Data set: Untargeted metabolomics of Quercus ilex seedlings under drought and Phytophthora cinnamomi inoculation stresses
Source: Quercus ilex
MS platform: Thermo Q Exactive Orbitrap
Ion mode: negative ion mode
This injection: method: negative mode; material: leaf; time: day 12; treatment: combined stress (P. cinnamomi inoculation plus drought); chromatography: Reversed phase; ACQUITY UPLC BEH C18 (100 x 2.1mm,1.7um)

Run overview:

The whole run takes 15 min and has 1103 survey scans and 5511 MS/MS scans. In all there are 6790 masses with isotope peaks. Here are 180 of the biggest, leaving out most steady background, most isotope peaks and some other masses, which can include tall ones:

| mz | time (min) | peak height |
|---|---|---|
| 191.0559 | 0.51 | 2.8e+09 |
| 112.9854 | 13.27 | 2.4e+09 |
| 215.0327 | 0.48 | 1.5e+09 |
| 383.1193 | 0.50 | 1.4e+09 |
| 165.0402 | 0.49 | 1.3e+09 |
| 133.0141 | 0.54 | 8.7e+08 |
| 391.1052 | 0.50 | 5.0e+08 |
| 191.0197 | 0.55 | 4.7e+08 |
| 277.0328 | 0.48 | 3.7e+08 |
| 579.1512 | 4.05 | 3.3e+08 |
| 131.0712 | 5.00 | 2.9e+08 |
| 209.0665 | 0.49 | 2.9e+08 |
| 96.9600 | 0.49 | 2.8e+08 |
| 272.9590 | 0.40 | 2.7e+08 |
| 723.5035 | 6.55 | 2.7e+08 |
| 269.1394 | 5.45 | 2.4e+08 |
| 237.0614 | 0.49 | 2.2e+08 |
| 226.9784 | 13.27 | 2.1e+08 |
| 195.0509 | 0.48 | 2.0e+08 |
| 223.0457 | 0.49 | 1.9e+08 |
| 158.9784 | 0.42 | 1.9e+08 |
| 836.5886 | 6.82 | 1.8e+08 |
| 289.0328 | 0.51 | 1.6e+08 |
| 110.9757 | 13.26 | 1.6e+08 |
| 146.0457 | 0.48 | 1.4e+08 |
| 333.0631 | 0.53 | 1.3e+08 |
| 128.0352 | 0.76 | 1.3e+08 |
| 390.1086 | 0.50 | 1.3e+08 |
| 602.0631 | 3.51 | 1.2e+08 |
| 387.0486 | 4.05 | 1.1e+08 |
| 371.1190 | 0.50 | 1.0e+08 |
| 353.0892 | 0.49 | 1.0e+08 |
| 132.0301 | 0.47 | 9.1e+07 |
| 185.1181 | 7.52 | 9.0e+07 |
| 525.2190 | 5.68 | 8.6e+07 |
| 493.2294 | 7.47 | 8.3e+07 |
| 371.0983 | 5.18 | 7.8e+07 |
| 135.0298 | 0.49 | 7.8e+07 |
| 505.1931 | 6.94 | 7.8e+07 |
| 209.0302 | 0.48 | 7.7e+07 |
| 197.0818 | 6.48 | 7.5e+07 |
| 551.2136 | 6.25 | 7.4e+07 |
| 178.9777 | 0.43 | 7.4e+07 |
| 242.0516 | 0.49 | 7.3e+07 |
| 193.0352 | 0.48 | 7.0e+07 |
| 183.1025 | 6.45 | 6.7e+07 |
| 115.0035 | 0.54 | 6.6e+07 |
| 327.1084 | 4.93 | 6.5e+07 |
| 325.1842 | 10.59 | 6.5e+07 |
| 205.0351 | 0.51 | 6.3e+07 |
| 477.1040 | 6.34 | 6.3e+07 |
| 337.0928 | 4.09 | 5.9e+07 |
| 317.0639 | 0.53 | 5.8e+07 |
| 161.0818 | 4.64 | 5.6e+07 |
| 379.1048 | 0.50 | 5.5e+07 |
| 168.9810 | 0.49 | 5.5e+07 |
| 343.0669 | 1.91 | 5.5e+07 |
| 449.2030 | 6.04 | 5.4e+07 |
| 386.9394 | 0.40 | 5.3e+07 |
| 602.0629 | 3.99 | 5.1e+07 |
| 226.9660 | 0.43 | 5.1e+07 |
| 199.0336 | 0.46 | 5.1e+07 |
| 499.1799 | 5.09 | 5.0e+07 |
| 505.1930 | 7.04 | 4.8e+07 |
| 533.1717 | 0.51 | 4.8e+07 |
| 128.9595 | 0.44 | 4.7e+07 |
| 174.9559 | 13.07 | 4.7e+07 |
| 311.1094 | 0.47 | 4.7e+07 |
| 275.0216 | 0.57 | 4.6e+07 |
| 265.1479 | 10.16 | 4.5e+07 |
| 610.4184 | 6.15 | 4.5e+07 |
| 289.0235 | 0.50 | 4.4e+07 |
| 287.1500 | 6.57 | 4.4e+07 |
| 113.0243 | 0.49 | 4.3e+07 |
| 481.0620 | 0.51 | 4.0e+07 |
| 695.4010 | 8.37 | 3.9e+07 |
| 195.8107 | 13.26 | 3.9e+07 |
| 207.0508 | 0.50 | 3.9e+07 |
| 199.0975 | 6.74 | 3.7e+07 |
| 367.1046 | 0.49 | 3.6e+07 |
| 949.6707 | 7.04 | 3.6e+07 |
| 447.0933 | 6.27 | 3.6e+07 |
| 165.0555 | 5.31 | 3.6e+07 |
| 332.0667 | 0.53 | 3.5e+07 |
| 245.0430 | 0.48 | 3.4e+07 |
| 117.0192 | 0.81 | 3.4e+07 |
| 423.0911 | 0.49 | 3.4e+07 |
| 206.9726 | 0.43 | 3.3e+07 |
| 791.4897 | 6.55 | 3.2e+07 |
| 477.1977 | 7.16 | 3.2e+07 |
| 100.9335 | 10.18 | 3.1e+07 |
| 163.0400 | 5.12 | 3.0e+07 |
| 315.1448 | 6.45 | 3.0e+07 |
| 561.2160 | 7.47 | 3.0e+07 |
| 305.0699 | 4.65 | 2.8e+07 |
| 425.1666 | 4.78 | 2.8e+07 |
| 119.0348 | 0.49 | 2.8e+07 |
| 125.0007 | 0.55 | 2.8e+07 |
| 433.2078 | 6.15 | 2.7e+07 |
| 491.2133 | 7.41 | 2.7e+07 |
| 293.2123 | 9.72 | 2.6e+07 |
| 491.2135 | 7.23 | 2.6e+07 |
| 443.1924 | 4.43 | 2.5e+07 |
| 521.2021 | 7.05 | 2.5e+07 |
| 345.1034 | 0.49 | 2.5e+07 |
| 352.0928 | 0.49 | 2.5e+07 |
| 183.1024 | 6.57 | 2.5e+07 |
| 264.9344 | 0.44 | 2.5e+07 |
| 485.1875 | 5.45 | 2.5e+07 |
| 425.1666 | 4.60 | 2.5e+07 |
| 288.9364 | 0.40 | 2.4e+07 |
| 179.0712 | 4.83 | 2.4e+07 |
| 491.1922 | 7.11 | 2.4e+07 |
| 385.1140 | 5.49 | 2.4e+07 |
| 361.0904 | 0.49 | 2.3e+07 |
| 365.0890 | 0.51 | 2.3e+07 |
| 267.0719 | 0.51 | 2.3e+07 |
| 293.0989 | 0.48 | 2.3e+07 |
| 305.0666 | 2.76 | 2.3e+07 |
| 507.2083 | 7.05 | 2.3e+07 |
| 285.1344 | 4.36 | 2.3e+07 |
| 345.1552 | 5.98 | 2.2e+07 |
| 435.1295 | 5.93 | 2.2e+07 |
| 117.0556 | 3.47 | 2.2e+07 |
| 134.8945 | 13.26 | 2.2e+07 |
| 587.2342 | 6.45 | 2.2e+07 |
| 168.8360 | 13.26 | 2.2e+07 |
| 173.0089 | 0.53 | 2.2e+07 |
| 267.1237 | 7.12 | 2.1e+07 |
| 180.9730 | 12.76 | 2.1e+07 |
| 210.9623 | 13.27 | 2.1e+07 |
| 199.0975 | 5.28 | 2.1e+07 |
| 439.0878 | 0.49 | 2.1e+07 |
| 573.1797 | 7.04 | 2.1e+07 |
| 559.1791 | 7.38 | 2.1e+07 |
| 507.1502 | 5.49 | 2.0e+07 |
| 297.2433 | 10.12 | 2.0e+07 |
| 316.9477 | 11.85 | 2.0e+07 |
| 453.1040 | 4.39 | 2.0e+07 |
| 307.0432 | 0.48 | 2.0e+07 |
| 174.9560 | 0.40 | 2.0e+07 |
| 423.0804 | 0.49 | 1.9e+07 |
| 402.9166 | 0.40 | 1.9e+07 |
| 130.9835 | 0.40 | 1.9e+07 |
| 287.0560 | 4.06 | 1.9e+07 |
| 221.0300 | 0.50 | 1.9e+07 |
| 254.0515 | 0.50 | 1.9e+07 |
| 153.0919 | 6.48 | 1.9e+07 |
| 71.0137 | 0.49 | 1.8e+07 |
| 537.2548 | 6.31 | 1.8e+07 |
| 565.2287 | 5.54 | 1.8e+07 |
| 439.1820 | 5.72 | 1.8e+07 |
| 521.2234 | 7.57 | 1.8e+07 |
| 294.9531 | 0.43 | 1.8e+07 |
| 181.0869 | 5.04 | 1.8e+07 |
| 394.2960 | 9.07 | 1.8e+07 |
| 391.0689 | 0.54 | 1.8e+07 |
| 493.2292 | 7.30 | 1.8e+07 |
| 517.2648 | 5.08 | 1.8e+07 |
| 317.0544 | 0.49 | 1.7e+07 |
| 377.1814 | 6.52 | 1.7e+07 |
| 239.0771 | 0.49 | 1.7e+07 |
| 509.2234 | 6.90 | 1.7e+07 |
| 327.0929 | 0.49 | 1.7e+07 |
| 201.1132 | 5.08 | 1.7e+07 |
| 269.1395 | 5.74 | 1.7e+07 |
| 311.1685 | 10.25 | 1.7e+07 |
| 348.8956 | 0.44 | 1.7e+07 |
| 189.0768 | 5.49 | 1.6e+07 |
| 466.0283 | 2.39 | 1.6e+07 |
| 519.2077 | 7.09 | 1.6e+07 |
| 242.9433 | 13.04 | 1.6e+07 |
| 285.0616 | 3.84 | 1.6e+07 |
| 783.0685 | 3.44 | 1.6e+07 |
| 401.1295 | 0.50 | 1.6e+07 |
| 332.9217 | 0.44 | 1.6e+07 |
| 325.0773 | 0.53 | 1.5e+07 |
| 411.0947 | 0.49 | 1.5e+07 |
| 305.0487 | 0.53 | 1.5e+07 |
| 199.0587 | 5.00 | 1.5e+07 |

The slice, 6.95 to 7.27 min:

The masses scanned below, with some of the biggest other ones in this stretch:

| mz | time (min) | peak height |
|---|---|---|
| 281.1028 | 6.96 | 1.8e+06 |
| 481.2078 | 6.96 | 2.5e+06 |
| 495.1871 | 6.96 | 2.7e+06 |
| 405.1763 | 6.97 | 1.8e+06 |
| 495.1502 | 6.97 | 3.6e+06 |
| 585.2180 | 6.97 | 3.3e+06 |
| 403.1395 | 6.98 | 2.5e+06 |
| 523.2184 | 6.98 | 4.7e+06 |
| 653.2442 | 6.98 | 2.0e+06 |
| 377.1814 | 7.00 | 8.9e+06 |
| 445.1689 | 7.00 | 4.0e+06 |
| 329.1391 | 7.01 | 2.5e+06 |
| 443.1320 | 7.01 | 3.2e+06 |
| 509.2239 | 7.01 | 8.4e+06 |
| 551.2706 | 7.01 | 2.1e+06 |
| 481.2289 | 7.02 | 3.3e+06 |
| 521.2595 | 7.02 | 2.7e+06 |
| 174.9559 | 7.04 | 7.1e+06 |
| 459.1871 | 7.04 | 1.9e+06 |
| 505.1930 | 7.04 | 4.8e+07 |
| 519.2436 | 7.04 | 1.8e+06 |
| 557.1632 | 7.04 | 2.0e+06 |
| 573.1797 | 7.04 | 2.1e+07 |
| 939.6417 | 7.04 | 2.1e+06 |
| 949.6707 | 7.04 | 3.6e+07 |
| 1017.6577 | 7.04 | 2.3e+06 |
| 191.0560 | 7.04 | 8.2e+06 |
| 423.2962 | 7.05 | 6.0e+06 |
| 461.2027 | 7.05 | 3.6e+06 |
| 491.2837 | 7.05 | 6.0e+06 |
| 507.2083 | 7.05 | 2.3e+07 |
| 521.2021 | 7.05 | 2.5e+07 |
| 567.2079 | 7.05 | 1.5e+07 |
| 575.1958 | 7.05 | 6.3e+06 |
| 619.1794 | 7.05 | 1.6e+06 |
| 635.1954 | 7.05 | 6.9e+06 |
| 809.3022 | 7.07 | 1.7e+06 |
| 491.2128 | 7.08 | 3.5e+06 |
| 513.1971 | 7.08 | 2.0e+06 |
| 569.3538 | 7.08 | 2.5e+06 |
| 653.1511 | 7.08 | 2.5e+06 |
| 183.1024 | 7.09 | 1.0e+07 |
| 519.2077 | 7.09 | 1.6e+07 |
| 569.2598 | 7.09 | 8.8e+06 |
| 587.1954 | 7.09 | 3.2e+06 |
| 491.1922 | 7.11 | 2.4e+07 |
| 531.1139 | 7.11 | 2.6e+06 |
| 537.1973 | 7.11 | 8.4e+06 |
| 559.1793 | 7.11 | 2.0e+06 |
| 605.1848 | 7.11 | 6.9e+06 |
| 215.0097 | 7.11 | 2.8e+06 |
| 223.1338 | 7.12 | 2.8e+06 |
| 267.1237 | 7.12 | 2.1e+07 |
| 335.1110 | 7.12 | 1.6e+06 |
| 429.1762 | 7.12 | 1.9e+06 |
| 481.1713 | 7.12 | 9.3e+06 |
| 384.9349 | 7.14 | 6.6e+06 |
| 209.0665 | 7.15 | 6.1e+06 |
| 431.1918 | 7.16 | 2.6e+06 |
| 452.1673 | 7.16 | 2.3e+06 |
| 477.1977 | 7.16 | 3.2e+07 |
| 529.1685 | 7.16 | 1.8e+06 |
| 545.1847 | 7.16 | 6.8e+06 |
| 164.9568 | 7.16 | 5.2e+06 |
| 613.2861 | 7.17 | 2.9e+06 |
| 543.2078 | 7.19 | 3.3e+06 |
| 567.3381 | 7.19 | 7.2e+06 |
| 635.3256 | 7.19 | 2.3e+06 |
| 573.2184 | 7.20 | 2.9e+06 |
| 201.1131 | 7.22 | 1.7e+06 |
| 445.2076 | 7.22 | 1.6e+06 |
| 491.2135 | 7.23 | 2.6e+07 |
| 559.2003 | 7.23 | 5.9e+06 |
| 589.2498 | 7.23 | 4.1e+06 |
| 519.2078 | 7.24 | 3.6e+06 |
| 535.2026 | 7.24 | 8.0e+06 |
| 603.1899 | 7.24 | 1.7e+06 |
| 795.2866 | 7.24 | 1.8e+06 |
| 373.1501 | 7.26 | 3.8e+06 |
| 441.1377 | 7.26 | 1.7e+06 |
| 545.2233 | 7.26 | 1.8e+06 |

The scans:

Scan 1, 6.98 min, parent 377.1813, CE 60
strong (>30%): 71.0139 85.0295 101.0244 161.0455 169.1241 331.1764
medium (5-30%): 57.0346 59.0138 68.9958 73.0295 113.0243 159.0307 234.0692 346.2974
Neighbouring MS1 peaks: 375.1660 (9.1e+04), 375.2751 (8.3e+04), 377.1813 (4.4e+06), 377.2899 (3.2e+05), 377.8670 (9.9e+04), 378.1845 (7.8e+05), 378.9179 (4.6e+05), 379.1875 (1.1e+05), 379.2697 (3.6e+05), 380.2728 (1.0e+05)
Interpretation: Ion formula C17H29O9-; adduct and structure open.
Peak formulas, by exact mass: 331.1764 = C16H27O7- loss of CH2O2; 169.1241 = C10H17O2-; 161.0455 = C6H9O5-; 159.0307 = C6H7O5-; 113.0243 = C5H5O3-; 101.0244 = C4H5O3-; 85.0295 = C4H5O2-; 73.0295 = C3H5O2-; 71.0139 = C3H3O2-; 59.0138 = C2H3O2-; 57.0346 = C3H5O-

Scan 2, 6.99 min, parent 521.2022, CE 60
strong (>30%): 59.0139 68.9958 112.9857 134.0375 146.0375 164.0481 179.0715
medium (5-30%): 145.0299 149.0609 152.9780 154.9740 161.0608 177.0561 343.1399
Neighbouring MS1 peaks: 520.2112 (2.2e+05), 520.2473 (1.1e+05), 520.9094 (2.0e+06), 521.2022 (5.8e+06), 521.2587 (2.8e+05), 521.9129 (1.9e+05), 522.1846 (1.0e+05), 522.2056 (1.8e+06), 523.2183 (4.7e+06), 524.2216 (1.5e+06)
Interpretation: Likely formula C26H34O11 ([M-H]-, ion C26H33O11-).
Peak formulas, by exact mass: 343.1399 = C16H23O8-; 179.0715 = C10H11O3-; 177.0561 = C10H9O3-; 164.0481 = C9H8O3-•; 161.0608 = C10H9O2-; 149.0609 = C9H9O2-; 146.0375 = C9H6O2-•; 145.0299 = C9H5O2-; 134.0375 = C8H6O2-•; 59.0139 = C2H3O2-

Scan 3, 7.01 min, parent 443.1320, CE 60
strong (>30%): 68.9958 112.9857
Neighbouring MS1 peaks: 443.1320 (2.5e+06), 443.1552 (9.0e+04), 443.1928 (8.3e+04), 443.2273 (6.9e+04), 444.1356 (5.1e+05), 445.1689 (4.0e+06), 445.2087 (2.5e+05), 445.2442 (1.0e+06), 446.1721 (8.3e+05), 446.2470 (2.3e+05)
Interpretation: Likely formula C19H22O5 ([M+CF3COO]-, ion C21H22F3O7-). Another ion of the same compound would help confirm this.
Peak formulas, by exact mass: 112.9857 = C2F3O2-; 68.9958 = CF3-

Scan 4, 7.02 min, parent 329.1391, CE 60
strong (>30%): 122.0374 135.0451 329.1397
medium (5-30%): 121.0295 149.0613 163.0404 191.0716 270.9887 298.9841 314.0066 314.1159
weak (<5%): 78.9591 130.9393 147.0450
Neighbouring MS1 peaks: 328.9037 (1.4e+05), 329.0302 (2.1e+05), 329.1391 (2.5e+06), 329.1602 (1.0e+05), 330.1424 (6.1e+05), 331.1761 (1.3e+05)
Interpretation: Comes out with scan 3, and together they fit one molecule, C19H22O5, as [M+CF3COO]- there and [M-H]- here. The ion is then C19H21O5-.
Peak formulas, by exact mass: 329.1397 = C19H21O5- precursor; 314.1159 = C18H18O5-•; 191.0716 = C11H11O3-; 163.0404 = C9H7O3-; 149.0613 = C9H9O2-; 135.0451 = C8H7O2-; 122.0374 = C7H6O2-•; 121.0295 = C7H5O2-

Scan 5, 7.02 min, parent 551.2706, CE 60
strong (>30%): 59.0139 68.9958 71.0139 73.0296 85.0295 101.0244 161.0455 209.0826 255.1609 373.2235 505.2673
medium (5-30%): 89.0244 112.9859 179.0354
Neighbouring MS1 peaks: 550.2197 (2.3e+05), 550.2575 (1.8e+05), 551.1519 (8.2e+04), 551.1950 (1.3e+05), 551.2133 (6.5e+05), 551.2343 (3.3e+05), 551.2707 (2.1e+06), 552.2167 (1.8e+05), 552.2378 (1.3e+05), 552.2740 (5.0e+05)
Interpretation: Ion formula C25H43O13-; adduct and structure open.
Peak formulas, by exact mass: 505.2673 = C24H41O11- loss of CH2O2; 373.2235 = C19H33O7-; 255.1609 = C14H23O4-; 209.0826 = C11H13O4-; 179.0354 = C9H7O4-; 161.0455 = C6H9O5-; 101.0244 = C4H5O3-; 89.0244 = C3H5O3-; 85.0295 = C4H5O2-; 73.0296 = C3H5O2-; 71.0139 = C3H3O2-; 59.0139 = C2H3O2-

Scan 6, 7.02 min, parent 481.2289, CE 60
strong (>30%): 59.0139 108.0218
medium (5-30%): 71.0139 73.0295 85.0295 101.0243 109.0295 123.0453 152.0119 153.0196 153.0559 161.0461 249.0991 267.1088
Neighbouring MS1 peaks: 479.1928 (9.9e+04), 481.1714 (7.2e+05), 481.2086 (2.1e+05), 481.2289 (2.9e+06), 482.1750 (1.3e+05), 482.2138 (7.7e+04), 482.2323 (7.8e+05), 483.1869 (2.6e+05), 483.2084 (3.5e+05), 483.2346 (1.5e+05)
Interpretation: Ion formula C21H37O12-; adduct and structure open.
Peak formulas, by exact mass: 267.1088 = C10H19O8-; 249.0991 = C10H17O7-; 161.0461 = C6H9O5-; 153.0559 = C8H9O3-; 153.0196 = C7H5O4-; 152.0119 = C7H4O4-•; 123.0453 = C7H7O2-; 109.0295 = C6H5O2-; 108.0218 = C6H4O2-•; 101.0243 = C4H5O3-; 85.0295 = C4H5O2-; 73.0295 = C3H5O2-; 71.0139 = C3H3O2-; 59.0139 = C2H3O2-

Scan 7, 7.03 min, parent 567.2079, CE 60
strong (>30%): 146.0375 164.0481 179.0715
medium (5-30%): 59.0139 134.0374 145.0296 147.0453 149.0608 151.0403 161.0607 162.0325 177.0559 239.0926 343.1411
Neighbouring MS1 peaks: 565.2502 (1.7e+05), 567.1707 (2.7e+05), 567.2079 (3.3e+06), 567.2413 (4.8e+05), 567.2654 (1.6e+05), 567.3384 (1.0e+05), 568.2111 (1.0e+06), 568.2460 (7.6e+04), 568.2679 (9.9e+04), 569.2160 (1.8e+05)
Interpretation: Appears at about the same time as scan 2, and the two masses fit one molecule, C26H34O11, as [M-H]- there and [M+HCOO]- here. The ion is then C27H35O13-.
Peak formulas, by exact mass: 343.1411 = C16H23O8-; 239.0926 = C12H15O5-; 179.0715 = C10H11O3-; 177.0559 = C10H9O3-; 164.0481 = C9H8O3-•; 161.0607 = C10H9O2-; 151.0403 = C8H7O3-; 149.0608 = C9H9O2-; 147.0453 = C9H7O2-; 146.0375 = C9H6O2-•; 145.0296 = C9H5O2-; 134.0374 = C8H6O2-•; 59.0139 = C2H3O2-

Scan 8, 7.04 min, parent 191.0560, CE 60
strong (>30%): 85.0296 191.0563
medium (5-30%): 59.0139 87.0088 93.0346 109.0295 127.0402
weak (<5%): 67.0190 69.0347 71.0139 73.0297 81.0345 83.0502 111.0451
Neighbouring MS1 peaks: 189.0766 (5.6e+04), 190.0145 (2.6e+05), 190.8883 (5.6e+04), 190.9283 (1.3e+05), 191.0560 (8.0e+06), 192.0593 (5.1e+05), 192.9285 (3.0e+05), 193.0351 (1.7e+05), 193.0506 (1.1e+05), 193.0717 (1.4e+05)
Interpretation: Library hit: Quinic acid; C7H12O6; [M-H]-; OC1C(O)CC(O)(C(=O)O)CC1O.
Peak formulas, by exact mass: 191.0563 = C7H11O6- precursor; 127.0402 = C6H7O3- loss of CH2O2 + H2O; 111.0451 = C6H7O2- loss of CH4O4; 109.0295 = C6H5O2-; 93.0346 = C6H5O-; 87.0088 = C3H3O3-; 85.0296 = C4H5O2-; 83.0502 = C5H7O-; 81.0345 = C5H5O-; 73.0297 = C3H5O2-; 71.0139 = C3H3O2-; 69.0347 = C4H5O-; 67.0190 = C4H3O-; 59.0139 = C2H3O2- acetate or sugar cross-ring ion

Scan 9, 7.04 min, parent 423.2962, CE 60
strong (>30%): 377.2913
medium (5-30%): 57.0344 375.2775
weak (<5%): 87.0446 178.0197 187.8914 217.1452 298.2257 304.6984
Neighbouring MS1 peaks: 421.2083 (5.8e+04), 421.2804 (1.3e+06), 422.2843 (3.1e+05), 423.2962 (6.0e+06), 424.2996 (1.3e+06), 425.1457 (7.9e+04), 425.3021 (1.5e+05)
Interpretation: Ion formula C21H43O8-; adduct and structure open.
Peak formulas, by exact mass: 377.2913 = C20H41O6- loss of CH2O2; 217.1452 = C11H21O4-; 57.0344 = C3H5O-

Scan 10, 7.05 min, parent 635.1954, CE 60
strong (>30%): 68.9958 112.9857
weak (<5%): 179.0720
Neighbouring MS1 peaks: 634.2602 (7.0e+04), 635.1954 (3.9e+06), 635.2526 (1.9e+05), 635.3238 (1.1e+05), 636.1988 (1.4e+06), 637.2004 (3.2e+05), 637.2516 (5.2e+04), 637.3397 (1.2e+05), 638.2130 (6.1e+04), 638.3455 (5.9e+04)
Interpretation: Appears at about the same time as scan 2, and the two masses fit one molecule, C26H34O11, as [M-H]- there and [M+CF3COO]- here. That would make the ion C28H34F3O13-.
Peak formulas, by exact mass: 112.9857 = C2F3O2-; 68.9958 = CF3-

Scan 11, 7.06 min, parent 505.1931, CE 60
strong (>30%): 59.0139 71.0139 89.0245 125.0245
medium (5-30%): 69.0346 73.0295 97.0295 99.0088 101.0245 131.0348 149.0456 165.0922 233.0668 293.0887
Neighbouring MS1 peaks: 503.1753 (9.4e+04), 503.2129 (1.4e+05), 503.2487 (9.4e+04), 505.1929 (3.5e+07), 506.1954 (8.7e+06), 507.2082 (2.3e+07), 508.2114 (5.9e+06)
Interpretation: Likely formula C21H32O11 ([M+HCOO]-, ion C22H33O13-).
Peak formulas, by exact mass: 293.0887 = C11H17O9-; 233.0668 = C9H13O7-; 165.0922 = C10H13O2-; 149.0456 = C5H9O5-; 131.0348 = C5H7O4-; 125.0245 = C6H5O3-; 101.0245 = C4H5O3-; 99.0088 = C4H3O3-; 97.0295 = C5H5O2-; 89.0245 = C3H5O3-; 73.0295 = C3H5O2-; 71.0139 = C3H3O2-; 69.0346 = C4H5O-; 59.0139 = C2H3O2-
Structure candidates for C21H32O11 [M+HCOO]-, most likely first: C=C(C)C1CC=C(C(=O)OC2OC(COC3OCC(O)C(O)C3O)C(O)C(O)C2O)CC1 0.20; CC1(C)C2CC=C(C(=O)OC3OC(COC4OCC(O)C(O)C4O)C(O)C(O)C3O)C1C2 0.06; CC(CCc1ccc(O)cc1)OC1OC(COC2OCC(O)C(O)C2O)C(O)C(O)C1O 0.05; none of these 0.69

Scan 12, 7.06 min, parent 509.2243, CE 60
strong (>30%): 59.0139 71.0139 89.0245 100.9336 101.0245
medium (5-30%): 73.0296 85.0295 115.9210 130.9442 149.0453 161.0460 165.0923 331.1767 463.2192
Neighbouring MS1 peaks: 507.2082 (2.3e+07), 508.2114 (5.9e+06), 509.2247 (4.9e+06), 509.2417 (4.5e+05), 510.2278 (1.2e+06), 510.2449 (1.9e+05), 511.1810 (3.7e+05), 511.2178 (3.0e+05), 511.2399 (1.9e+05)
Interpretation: Ion formula C22H37O13-; adduct and structure open.
Peak formulas, by exact mass: 463.2192 = C21H35O11- loss of CH2O2; 331.1767 = C16H27O7-; 165.0923 = C10H13O2-; 161.0460 = C6H9O5-; 149.0453 = C5H9O5-; 101.0245 = C4H5O3-; 89.0245 = C3H5O3-; 85.0295 = C4H5O2-; 73.0296 = C3H5O2-; 71.0139 = C3H3O2-; 59.0139 = C2H3O2-

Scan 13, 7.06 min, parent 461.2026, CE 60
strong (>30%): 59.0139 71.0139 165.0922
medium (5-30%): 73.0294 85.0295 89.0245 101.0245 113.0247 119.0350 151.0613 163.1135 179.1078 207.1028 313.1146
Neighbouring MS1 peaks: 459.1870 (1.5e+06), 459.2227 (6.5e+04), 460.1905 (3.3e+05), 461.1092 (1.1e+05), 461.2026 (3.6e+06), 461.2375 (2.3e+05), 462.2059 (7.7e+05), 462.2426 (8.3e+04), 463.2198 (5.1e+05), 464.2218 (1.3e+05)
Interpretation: Ion formula C21H33O11-; adduct and structure open.
Peak formulas, by exact mass: 313.1146 = C11H21O10-; 207.1028 = C12H15O3-; 179.1078 = C11H15O2-; 165.0922 = C10H13O2-; 163.1135 = C11H15O-; 151.0613 = C5H11O5-; 119.0350 = C4H7O4-; 113.0247 = C5H5O3-; 101.0245 = C4H5O3-; 89.0245 = C3H5O3-; 85.0295 = C4H5O2-; 73.0294 = C3H5O2-; 71.0139 = C3H3O2-; 59.0139 = C2H3O2-

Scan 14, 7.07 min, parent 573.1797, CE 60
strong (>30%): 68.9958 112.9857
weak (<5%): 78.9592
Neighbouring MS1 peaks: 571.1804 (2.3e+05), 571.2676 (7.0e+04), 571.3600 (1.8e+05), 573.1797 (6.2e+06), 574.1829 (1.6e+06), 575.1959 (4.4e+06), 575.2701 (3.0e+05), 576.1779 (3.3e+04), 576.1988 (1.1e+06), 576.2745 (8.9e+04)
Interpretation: Comes out with scan 11, and together they fit one molecule, C21H32O11, as [M+HCOO]- there and [M+HCOO+HCOONa]- here. The ion is then C23H34NaO15-.
Peak formulas, by exact mass: 112.9857 = C2H2NaO4-; 68.9958 = CH2NaO2-

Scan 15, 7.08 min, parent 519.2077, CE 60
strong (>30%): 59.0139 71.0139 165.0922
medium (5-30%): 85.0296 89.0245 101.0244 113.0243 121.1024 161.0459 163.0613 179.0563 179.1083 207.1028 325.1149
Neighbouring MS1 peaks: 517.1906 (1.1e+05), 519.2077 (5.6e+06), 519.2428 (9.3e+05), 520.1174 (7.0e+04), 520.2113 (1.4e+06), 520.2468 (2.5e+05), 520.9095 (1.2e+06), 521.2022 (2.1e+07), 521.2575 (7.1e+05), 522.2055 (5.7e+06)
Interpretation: Likely formula C22H34O11 ([M+HCOO]-, ion C23H35O13-).
Peak formulas, by exact mass: 325.1149 = C12H21O10-; 207.1028 = C12H15O3-; 179.1083 = C11H15O2-; 179.0563 = C6H11O6-; 165.0922 = C10H13O2-; 163.0613 = C6H11O5-; 161.0459 = C6H9O5-; 121.1024 = C9H13-; 113.0243 = C5H5O3-; 101.0244 = C4H5O3-; 89.0245 = C3H5O3-; 85.0296 = C4H5O2-; 71.0139 = C3H3O2-; 59.0139 = C2H3O2-

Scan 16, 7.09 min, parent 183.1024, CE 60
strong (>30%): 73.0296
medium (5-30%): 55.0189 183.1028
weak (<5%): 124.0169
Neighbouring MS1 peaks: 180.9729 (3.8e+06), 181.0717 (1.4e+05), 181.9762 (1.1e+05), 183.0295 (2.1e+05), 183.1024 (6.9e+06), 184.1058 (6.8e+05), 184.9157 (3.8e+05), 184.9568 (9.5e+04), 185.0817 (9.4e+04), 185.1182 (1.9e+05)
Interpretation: Ion formula C10H15O3-; adduct and structure open.
Peak formulas, by exact mass: 183.1028 = C10H15O3- precursor; 73.0296 = C3H5O2-; 55.0189 = C3H3O-

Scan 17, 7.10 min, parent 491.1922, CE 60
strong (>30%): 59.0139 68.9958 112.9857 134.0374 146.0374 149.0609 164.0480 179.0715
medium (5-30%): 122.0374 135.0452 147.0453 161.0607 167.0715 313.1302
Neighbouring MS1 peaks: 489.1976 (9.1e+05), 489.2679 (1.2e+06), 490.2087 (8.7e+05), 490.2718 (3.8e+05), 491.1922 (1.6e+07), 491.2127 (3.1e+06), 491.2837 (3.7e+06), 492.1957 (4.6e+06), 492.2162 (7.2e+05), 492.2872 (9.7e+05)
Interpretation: [M-H]- of C25H32O10; a weak lead is COc1cc(C2Oc3cc(CCCOC4OC(C)C(O)C(O)C4O)ccc3OC2CO)ccc1O or something close to it. Class: Lignan glycosides.
Peak formulas, by exact mass: 313.1302 = C15H21O7-; 179.0715 = C10H11O3-; 167.0715 = C9H11O3-; 164.0480 = C9H8O3-•; 161.0607 = C10H9O2-; 149.0609 = C9H9O2-; 147.0453 = C9H7O2-; 146.0374 = C9H6O2-•; 135.0452 = C8H7O2-; 134.0374 = C8H6O2-•; 122.0374 = C7H6O2-•; 59.0139 = C2H3O2-
Structure candidates for C25H32O10 [M-H]-, most likely first: COc1cc(C2Oc3cc(CCCOC4OC(C)C(O)C(O)C4O)ccc3OC2CO)ccc1O 0.12; COc1cc(C2Oc3ccc(CCCOC4OC(C)C(O)C(O)C4O)cc3OC2CO)ccc1O 0.07; none of these 0.81

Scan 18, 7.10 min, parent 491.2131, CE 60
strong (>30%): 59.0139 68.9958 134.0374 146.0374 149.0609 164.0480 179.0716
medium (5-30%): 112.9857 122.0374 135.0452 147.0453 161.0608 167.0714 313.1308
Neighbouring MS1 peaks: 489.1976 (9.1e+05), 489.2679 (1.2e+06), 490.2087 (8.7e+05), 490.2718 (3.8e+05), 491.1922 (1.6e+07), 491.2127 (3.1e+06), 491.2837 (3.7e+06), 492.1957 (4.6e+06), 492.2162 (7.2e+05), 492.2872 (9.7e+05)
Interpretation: Ion formula C22H35O12-; adduct and structure open.
Peak formulas, by exact mass: 179.0716 = C10H11O3-; 167.0714 = C9H11O3-; 164.0480 = C9H8O3-•; 161.0608 = C10H9O2-; 149.0609 = C9H9O2-; 147.0453 = C9H7O2-; 146.0374 = C9H6O2-•; 135.0452 = C8H7O2-; 134.0374 = C8H6O2-•; 122.0374 = C7H6O2-•; 59.0139 = C2H3O2-

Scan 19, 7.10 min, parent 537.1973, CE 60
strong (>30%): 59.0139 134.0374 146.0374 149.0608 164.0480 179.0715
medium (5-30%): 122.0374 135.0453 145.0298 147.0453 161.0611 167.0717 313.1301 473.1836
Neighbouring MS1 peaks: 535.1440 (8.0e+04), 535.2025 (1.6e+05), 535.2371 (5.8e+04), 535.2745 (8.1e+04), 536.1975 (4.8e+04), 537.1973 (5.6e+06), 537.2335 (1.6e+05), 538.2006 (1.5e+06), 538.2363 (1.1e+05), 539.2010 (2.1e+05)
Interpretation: Appears at about the same time as scan 17, and the two masses fit one molecule, C25H32O10, as [M-H]- there and [M+HCOO]- here. So this ion is probably C26H33O12-.
Peak formulas, by exact mass: 313.1301 = C15H21O7-; 179.0715 = C10H11O3-; 167.0717 = C9H11O3-; 164.0480 = C9H8O3-•; 161.0611 = C10H9O2-; 149.0608 = C9H9O2-; 147.0453 = C9H7O2-; 146.0374 = C9H6O2-•; 145.0298 = C9H5O2-; 135.0453 = C8H7O2-; 134.0374 = C8H6O2-•; 59.0139 = C2H3O2-

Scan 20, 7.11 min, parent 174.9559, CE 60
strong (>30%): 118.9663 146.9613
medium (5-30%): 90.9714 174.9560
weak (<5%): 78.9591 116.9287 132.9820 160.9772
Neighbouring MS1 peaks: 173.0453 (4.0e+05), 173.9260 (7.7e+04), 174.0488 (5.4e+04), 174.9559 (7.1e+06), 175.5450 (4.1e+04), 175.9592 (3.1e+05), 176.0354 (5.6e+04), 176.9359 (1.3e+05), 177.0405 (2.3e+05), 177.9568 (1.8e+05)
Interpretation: Reads as calcium adduct ion (CaC3H3O6-).

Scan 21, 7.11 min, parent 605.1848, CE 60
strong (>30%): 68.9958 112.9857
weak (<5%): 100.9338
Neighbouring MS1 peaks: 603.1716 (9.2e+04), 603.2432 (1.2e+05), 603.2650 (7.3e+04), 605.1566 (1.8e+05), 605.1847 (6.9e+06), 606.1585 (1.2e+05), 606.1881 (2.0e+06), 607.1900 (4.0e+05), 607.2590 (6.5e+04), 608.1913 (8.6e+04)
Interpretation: Elutes with scan 17, and together they fit one molecule, C25H32O10, as [M-H]- there and [M+CF3COO]- here. The ion is then C27H32F3O12-.
Peak formulas, by exact mass: 112.9857 = C2F3O2-; 68.9958 = CF3-

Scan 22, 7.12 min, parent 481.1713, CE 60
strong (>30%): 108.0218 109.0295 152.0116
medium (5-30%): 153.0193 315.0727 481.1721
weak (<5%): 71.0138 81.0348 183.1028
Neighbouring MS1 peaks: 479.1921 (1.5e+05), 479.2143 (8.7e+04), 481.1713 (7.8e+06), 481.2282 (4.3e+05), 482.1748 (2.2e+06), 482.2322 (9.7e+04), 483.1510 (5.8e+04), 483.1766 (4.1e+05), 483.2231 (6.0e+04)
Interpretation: Likely formula C23H30O11 ([M-H]-, ion C23H29O11-).
Peak formulas, by exact mass: 481.1721 = C23H29O11- precursor; 315.0727 = C13H15O9-; 153.0193 = C7H5O4-; 152.0116 = C7H4O4-•; 109.0295 = C6H5O2-; 108.0218 = C6H4O2-•
Structure candidates for C23H30O11 [M-H]-, most likely first: CC(C)(O)C1CC=C(C(=O)OCC2OC(Oc3ccc(O)c(C(=O)O)c3)C(O)C(O)C2O)CC1 (in silico) 0.15; none of these 0.85

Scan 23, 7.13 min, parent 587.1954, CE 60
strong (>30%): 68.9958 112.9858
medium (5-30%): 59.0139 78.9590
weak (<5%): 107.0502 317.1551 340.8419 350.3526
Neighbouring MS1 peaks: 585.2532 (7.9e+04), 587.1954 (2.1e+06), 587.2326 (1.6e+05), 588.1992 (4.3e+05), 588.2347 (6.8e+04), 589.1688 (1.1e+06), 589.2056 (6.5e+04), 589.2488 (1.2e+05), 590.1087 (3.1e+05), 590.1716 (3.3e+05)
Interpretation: Comes out with scan 15, and the two masses fit one molecule, C22H34O11, as [M+HCOO]- there and [M+HCOO+HCOONa]- here. So this ion is probably C24H36NaO15-.
Peak formulas, by exact mass: 112.9858 = C2H2NaO4-; 68.9958 = CH2NaO2-; 59.0139 = C2H3O2-

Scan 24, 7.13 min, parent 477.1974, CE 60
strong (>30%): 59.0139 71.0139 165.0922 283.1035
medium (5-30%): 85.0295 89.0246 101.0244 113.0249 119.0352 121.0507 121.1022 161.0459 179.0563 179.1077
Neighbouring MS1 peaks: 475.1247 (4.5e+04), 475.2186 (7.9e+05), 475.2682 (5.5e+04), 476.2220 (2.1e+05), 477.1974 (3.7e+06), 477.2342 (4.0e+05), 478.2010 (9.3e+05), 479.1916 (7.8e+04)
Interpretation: Level 3: related to the [M+HCOO]- ion of jasminoside R, CC1=C(C(=O)OC2OC(COC3OC(CO)C(O)C(O)C3O)C(O)C(O)C2O)C(C)(C)CC=C1, with -C2H2O2 (-58.0055 Da). Likely C20H32O10, observed as [M+HCOO]-. Treat the relationship as a lead only.
Peak formulas, by exact mass: 179.0563 = C6H11O6-; 165.0922 = C10H13O2-; 161.0459 = C6H9O5-; 121.1022 = C9H13-; 121.0507 = C4H9O4-; 119.0352 = C4H7O4-; 113.0249 = C5H5O3-; 101.0244 = C4H5O3-; 89.0246 = C3H5O3-; 85.0295 = C4H5O2-; 71.0139 = C3H3O2-; 59.0139 = C2H3O2-

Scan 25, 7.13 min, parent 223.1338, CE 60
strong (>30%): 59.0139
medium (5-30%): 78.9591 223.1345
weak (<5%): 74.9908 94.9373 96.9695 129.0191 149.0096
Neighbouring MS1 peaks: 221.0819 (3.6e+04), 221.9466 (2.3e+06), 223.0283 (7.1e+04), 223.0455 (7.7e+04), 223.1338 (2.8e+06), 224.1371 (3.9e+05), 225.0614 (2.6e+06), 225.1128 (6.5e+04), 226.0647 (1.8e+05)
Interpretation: Likely formula C13H20O3 ([M-H]-, ion C13H19O3-).
Peak formulas, by exact mass: 223.1345 = C13H19O3- precursor; 59.0139 = C2H3O2-

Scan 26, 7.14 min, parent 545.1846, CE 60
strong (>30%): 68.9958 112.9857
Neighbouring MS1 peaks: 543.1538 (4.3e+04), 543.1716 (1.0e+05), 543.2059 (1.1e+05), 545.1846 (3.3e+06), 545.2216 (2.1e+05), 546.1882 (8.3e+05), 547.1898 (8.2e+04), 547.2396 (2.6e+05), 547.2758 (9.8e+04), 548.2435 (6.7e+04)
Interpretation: Appears at about the same time as scan 24, and together they fit one molecule, C20H32O10, as [M+HCOO]- there and [M+HCOO+HCOONa]- here. The ion is then C22H34NaO14-.
Peak formulas, by exact mass: 112.9857 = C2H2NaO4-; 68.9958 = CH2NaO2-

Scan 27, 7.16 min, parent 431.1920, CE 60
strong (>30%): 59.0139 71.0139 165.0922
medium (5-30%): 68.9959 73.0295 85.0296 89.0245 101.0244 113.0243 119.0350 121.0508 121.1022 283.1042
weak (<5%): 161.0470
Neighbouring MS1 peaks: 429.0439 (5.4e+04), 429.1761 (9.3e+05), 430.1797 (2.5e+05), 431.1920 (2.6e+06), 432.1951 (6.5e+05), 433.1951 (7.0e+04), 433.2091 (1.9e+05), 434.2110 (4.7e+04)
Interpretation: Ion formula C20H31O10-; adduct and structure open.
Peak formulas, by exact mass: 283.1042 = C10H19O9-; 165.0922 = C10H13O2-; 121.1022 = C9H13-; 121.0508 = C4H9O4-; 119.0350 = C4H7O4-; 113.0243 = C5H5O3-; 101.0244 = C4H5O3-; 89.0245 = C3H5O3-; 85.0296 = C4H5O2-; 73.0295 = C3H5O2-; 71.0139 = C3H3O2-; 59.0139 = C2H3O2-

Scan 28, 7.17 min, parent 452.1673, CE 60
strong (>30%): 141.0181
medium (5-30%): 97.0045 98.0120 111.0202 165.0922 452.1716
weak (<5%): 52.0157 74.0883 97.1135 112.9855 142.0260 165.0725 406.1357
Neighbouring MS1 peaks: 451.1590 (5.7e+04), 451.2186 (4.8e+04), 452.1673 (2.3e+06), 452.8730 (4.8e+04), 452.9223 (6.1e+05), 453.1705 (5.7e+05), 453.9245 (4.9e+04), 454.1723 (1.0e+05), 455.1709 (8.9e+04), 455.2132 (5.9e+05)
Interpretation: Candidate ion formulas, none certain: C20H26N3O9- 0.87. Top candidate: [M-H]- of C20H27N3O9. Under C20H26N3O9-: assigned product ions: 165.0922 C10H13O2-, 111.0202 C4H3N2O2-, 97.0045 C3HN2O2-.

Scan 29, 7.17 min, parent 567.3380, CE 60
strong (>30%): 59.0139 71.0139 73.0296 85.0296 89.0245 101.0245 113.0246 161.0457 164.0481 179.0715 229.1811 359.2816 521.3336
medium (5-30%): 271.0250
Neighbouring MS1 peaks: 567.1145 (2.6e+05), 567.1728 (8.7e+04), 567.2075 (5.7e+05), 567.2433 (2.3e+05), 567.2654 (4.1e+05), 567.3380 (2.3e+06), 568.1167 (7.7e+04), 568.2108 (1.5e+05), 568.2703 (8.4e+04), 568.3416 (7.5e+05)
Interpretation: Ion formula C27H51O12-; adduct and structure open.
Peak formulas, by exact mass: 521.3336 = C26H49O10- loss of CH2O2; 359.2816 = C20H39O5-; 229.1811 = C13H25O3-; 179.0715 = C10H11O3-; 164.0481 = C9H8O3-•; 161.0457 = C6H9O5-; 113.0246 = C5H5O3-; 101.0245 = C4H5O3-; 89.0245 = C3H5O3-; 85.0296 = C4H5O2-; 73.0296 = C3H5O2-; 71.0139 = C3H3O2-; 59.0139 = C2H3O2-

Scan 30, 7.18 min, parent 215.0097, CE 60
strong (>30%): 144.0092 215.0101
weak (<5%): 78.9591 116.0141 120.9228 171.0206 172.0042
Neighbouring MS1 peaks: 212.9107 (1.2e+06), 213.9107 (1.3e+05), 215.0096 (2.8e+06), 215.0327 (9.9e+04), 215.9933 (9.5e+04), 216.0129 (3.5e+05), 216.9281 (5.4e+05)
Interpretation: Likely formula C10H4N2O4 ([M-H]-, ion C10H3N2O4-).
Structure candidates for C10H4N2O4 [M-H]-, most likely first: pyrrolo[3,4-f]isoindole-1,3,5,7-tetrone, O=c1[nH]c(=O)c2cc3c(=O)[nH]c(=O)c3cc12 0.49; pyrrolo[3,4-e]isoindole-1,3,6,8-tetrone, O=c1[nH]c(=O)c2c1ccc1c(=O)[nH]c(=O)c12 0.11; 3,5-diiminofuro[3,4-f][2]benzofuran-1,7-dione, N=c1oc(=O)c2cc3c(=O)oc(=N)c3cc12 0.04; none of these 0.36

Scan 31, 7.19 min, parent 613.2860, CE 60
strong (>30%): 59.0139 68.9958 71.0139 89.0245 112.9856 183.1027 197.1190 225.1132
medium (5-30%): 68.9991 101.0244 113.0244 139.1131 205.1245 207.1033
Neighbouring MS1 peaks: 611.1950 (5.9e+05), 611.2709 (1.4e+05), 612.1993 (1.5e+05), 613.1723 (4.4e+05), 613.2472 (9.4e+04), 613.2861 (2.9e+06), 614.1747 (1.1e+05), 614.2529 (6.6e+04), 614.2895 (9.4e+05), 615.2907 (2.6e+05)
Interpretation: Tentative composition C30H45O13-.
Peak formulas, by exact mass: 225.1132 = C12H17O4-; 207.1033 = C12H15O3-; 205.1245 = C13H17O2-; 197.1190 = C11H17O3-; 183.1027 = C10H15O3-; 139.1131 = C9H15O-; 113.0244 = C5H5O3-; 101.0244 = C4H5O3-; 89.0245 = C3H5O3-; 71.0139 = C3H3O2-; 68.9991 = C3HO2-; 59.0139 = C2H3O2-

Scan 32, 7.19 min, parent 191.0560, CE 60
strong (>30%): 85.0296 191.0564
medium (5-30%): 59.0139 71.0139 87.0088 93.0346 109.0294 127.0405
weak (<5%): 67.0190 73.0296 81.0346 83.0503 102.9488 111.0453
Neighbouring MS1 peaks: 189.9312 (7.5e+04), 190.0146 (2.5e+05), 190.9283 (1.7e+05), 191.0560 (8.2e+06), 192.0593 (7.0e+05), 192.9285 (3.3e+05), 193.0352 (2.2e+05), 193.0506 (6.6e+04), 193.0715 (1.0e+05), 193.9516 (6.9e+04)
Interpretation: [M-H]- of Quinic acid (C7H12O6); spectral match. O=C(O)C1(O)CC(O)C(O)C(O)C1.
Peak formulas, by exact mass: 191.0564 = C7H11O6- precursor; 127.0405 = C6H7O3- loss of CH2O2 + H2O; 111.0453 = C6H7O2- loss of CH4O4; 109.0294 = C6H5O2-; 93.0346 = C6H5O-; 87.0088 = C3H3O3-; 85.0296 = C4H5O2-; 83.0503 = C5H7O-; 81.0346 = C5H5O-; 73.0296 = C3H5O2-; 71.0139 = C3H3O2-; 67.0190 = C4H3O-; 59.0139 = C2H3O2- acetate or sugar cross-ring ion

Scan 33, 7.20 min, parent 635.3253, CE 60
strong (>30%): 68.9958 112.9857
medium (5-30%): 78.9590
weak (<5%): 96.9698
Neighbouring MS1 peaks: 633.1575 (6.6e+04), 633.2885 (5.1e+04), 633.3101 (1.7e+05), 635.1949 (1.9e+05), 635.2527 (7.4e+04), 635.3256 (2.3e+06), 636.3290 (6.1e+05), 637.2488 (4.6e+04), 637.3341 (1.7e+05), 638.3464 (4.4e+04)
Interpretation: Tentative composition C28H52NaO14-. Another ion of the same compound would help confirm this.
Peak formulas, by exact mass: 112.9857 = C2H2NaO4-; 68.9958 = CH2NaO2-

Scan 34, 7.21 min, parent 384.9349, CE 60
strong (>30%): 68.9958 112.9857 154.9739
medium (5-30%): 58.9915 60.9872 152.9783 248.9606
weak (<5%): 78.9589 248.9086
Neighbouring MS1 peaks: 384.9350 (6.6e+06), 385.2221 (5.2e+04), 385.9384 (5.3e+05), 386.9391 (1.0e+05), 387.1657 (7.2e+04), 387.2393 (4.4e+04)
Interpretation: Likely inorganic or metal-containing ion.

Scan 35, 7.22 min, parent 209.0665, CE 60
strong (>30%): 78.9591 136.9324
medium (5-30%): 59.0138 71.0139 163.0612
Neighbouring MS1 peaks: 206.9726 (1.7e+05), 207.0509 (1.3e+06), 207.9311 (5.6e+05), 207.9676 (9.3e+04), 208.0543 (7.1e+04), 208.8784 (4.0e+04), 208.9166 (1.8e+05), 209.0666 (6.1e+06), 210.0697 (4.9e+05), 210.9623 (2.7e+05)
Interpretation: Ion formula C7H13O7-; adduct and structure open. Much of the strong signal is not assigned to this ion.

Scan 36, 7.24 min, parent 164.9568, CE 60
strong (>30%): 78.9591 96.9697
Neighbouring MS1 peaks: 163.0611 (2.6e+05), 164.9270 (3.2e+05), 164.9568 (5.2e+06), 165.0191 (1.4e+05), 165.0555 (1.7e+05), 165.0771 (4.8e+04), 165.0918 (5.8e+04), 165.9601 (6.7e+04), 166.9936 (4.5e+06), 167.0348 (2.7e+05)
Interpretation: [M+Na-2H]- of CH5O6P; best candidate, uncertain: dihydroxymethyl dihydrogen phosphate, O=P(O)(O)OC(O)O. Another ion of the same compound would help confirm this.
Peak formulas, by exact mass: 96.9697 = H2O4P- loss of CHNaO2; 78.9591 = O3P- loss of CH3NaO3

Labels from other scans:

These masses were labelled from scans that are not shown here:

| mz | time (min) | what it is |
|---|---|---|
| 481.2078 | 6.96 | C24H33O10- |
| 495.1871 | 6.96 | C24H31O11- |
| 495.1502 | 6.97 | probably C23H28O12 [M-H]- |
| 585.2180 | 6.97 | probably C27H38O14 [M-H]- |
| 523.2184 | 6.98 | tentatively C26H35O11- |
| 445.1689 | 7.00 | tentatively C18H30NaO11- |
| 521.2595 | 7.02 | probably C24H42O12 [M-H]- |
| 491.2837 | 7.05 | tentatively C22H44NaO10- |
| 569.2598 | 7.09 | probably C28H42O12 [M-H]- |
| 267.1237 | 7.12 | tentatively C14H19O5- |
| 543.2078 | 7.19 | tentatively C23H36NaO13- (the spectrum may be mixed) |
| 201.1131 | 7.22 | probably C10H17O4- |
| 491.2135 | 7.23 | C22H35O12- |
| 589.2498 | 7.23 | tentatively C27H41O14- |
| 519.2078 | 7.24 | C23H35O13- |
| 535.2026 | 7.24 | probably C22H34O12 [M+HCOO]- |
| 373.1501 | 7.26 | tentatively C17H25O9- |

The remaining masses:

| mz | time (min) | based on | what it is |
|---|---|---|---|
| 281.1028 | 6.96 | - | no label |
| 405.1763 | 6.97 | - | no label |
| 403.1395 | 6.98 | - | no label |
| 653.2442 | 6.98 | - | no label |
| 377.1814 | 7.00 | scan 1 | C17H29O9- |
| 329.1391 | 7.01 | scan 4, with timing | probably [M-H]- of the molecule that gives 443.1320 (C19H22O5) |
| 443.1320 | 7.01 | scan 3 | probably C19H22O5 [M+CF3COO]- |
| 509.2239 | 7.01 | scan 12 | C22H37O13- |
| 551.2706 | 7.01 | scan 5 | C25H43O13- |
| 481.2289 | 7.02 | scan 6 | C21H37O12- |
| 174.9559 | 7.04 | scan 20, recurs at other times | probably a calcium adduct ion (perhaps background, or a peak's tail) |
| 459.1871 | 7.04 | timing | probably [M-H]- of the molecule that gives 505.1930 (C21H32O11) |
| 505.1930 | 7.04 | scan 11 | probably C21H32O11 [M+HCOO]- |
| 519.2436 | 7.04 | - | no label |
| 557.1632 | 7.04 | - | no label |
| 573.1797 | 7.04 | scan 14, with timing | probably [M+HCOO+HCOONa]- of the molecule that gives 505.1930 (C21H32O11) |
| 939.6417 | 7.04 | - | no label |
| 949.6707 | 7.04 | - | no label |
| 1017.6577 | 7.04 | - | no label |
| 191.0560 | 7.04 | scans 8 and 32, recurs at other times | putatively Quinic acid, C7H12O6 [M-H]- (perhaps background, or a peak's tail) |
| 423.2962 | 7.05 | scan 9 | C21H43O8- |
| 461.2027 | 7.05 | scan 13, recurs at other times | C21H33O11- (perhaps background, or a peak's tail) |
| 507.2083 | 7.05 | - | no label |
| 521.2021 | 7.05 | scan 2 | probably C26H34O11 [M-H]- |
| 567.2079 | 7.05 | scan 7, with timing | probably [M+HCOO]- of the molecule that gives 521.2021 (C26H34O11) |
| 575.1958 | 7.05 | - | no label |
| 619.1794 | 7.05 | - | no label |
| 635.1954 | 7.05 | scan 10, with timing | probably [M+CF3COO]- of the molecule that gives 521.2021 (C26H34O11) |
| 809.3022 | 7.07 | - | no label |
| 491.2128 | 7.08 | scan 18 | C22H35O12- |
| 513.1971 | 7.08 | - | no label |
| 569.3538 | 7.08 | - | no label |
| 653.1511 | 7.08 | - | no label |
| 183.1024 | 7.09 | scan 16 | C10H15O3- |
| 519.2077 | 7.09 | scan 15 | probably C22H34O11 [M+HCOO]- |
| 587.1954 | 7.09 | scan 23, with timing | probably [M+HCOO+HCOONa]- of the molecule that gives 519.2077 (C22H34O11) |
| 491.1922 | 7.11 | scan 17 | tentatively COc1cc(C2Oc3cc(CCCOC4OC(C)C(O)C(O)C4O)ccc3OC2CO)ccc1O or an isomer, C25H32O10 [M-H]- |
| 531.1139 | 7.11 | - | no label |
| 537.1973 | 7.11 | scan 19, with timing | probably [M+HCOO]- of the molecule that gives 491.1922 (C25H32O10) |
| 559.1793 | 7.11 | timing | probably [M-H+HCOONa]- of the molecule that gives 491.1922 (C25H32O10) |
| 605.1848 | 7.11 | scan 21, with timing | probably [M+CF3COO]- of the molecule that gives 491.1922 (C25H32O10) |
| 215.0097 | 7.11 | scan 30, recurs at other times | probably C10H4N2O4 [M-H]- (perhaps background, or a peak's tail) |
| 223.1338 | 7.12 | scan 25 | probably C13H20O3 [M-H]- |
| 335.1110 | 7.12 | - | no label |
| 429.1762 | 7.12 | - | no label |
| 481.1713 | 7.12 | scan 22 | probably C23H30O11 [M-H]- |
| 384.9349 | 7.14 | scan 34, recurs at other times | probably an inorganic or metal-containing ion (perhaps background, or a peak's tail) |
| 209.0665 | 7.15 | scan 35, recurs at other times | probably C7H13O7- (the spectrum may be mixed) (perhaps background, or a peak's tail) |
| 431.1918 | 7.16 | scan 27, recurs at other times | C20H31O10- (perhaps background, or a peak's tail) |
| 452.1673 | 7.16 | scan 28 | no label |
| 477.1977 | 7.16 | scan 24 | probably C20H32O10 [M+HCOO]- |
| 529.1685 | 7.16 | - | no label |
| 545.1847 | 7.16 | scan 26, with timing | probably [M+HCOO+HCOONa]- of the molecule that gives 477.1977 (C20H32O10) |
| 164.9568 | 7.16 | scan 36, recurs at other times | tentatively dihydroxymethyl dihydrogen phosphate, CH5O6P [M+Na-2H]- (perhaps background, or a peak's tail) |
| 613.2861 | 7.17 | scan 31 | tentatively C30H45O13- |
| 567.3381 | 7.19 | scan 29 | C27H51O12- |
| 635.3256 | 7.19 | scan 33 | tentatively C28H52NaO14- |
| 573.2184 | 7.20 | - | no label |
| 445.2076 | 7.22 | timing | probably [M-H]- of the molecule that gives 491.2135 (C21H34O10) |
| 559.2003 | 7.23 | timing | probably [M+HCOO+HCOONa]- of the molecule that gives 491.2135 (C21H34O10) |
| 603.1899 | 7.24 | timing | probably [M+HCOO+HCOONa]- of the molecule that gives 535.2026 (C22H34O12) |
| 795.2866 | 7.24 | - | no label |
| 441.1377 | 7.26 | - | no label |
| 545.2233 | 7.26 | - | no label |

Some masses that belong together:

- At 7.01 min, 2 masses probably come from one molecule, C19H22O5: 443.1320 [M+CF3COO]- and 329.1391 [M-H]-.
- At 7.04 min, 3 masses probably come from one molecule, C21H32O11: 505.1930 [M+HCOO]-, 459.1871 [M-H]- and 573.1797 [M+HCOO+HCOONa]-.
- At 7.05 min, 3 masses probably come from one molecule, C26H34O11: 521.2021 [M-H]-, 567.2079 [M+HCOO]- and 635.1954 [M+CF3COO]-.
- At 7.09 min, 2 masses probably come from one molecule, C22H34O11: 519.2077 [M+HCOO]- and 587.1954 [M+HCOO+HCOONa]-.
- At 7.11 min, 4 masses probably come from one molecule, tentatively COc1cc(C2Oc3cc(CCCOC4OC(C)C(O)C(O)C4O)ccc3OC2CO)ccc1O or an isomer (C25H32O10): 491.1922 [M-H]-, 537.1973 [M+HCOO]-, 559.1793 [M-H+HCOONa]- and 605.1848 [M+CF3COO]-.
- At 7.16 min, 2 masses probably come from one molecule, C20H32O10: 477.1977 [M+HCOO]- and 545.1847 [M+HCOO+HCOONa]-.
- At 7.23 min, 3 masses probably come from one molecule, C21H34O10: 491.2135 [M+HCOO]-, 445.2076 [M-H]- and 559.2003 [M+HCOO+HCOONa]-.
- At 7.24 min, 2 masses probably come from one molecule, C22H34O12: 535.2026 [M+HCOO]- and 603.1899 [M+HCOO+HCOONa]-.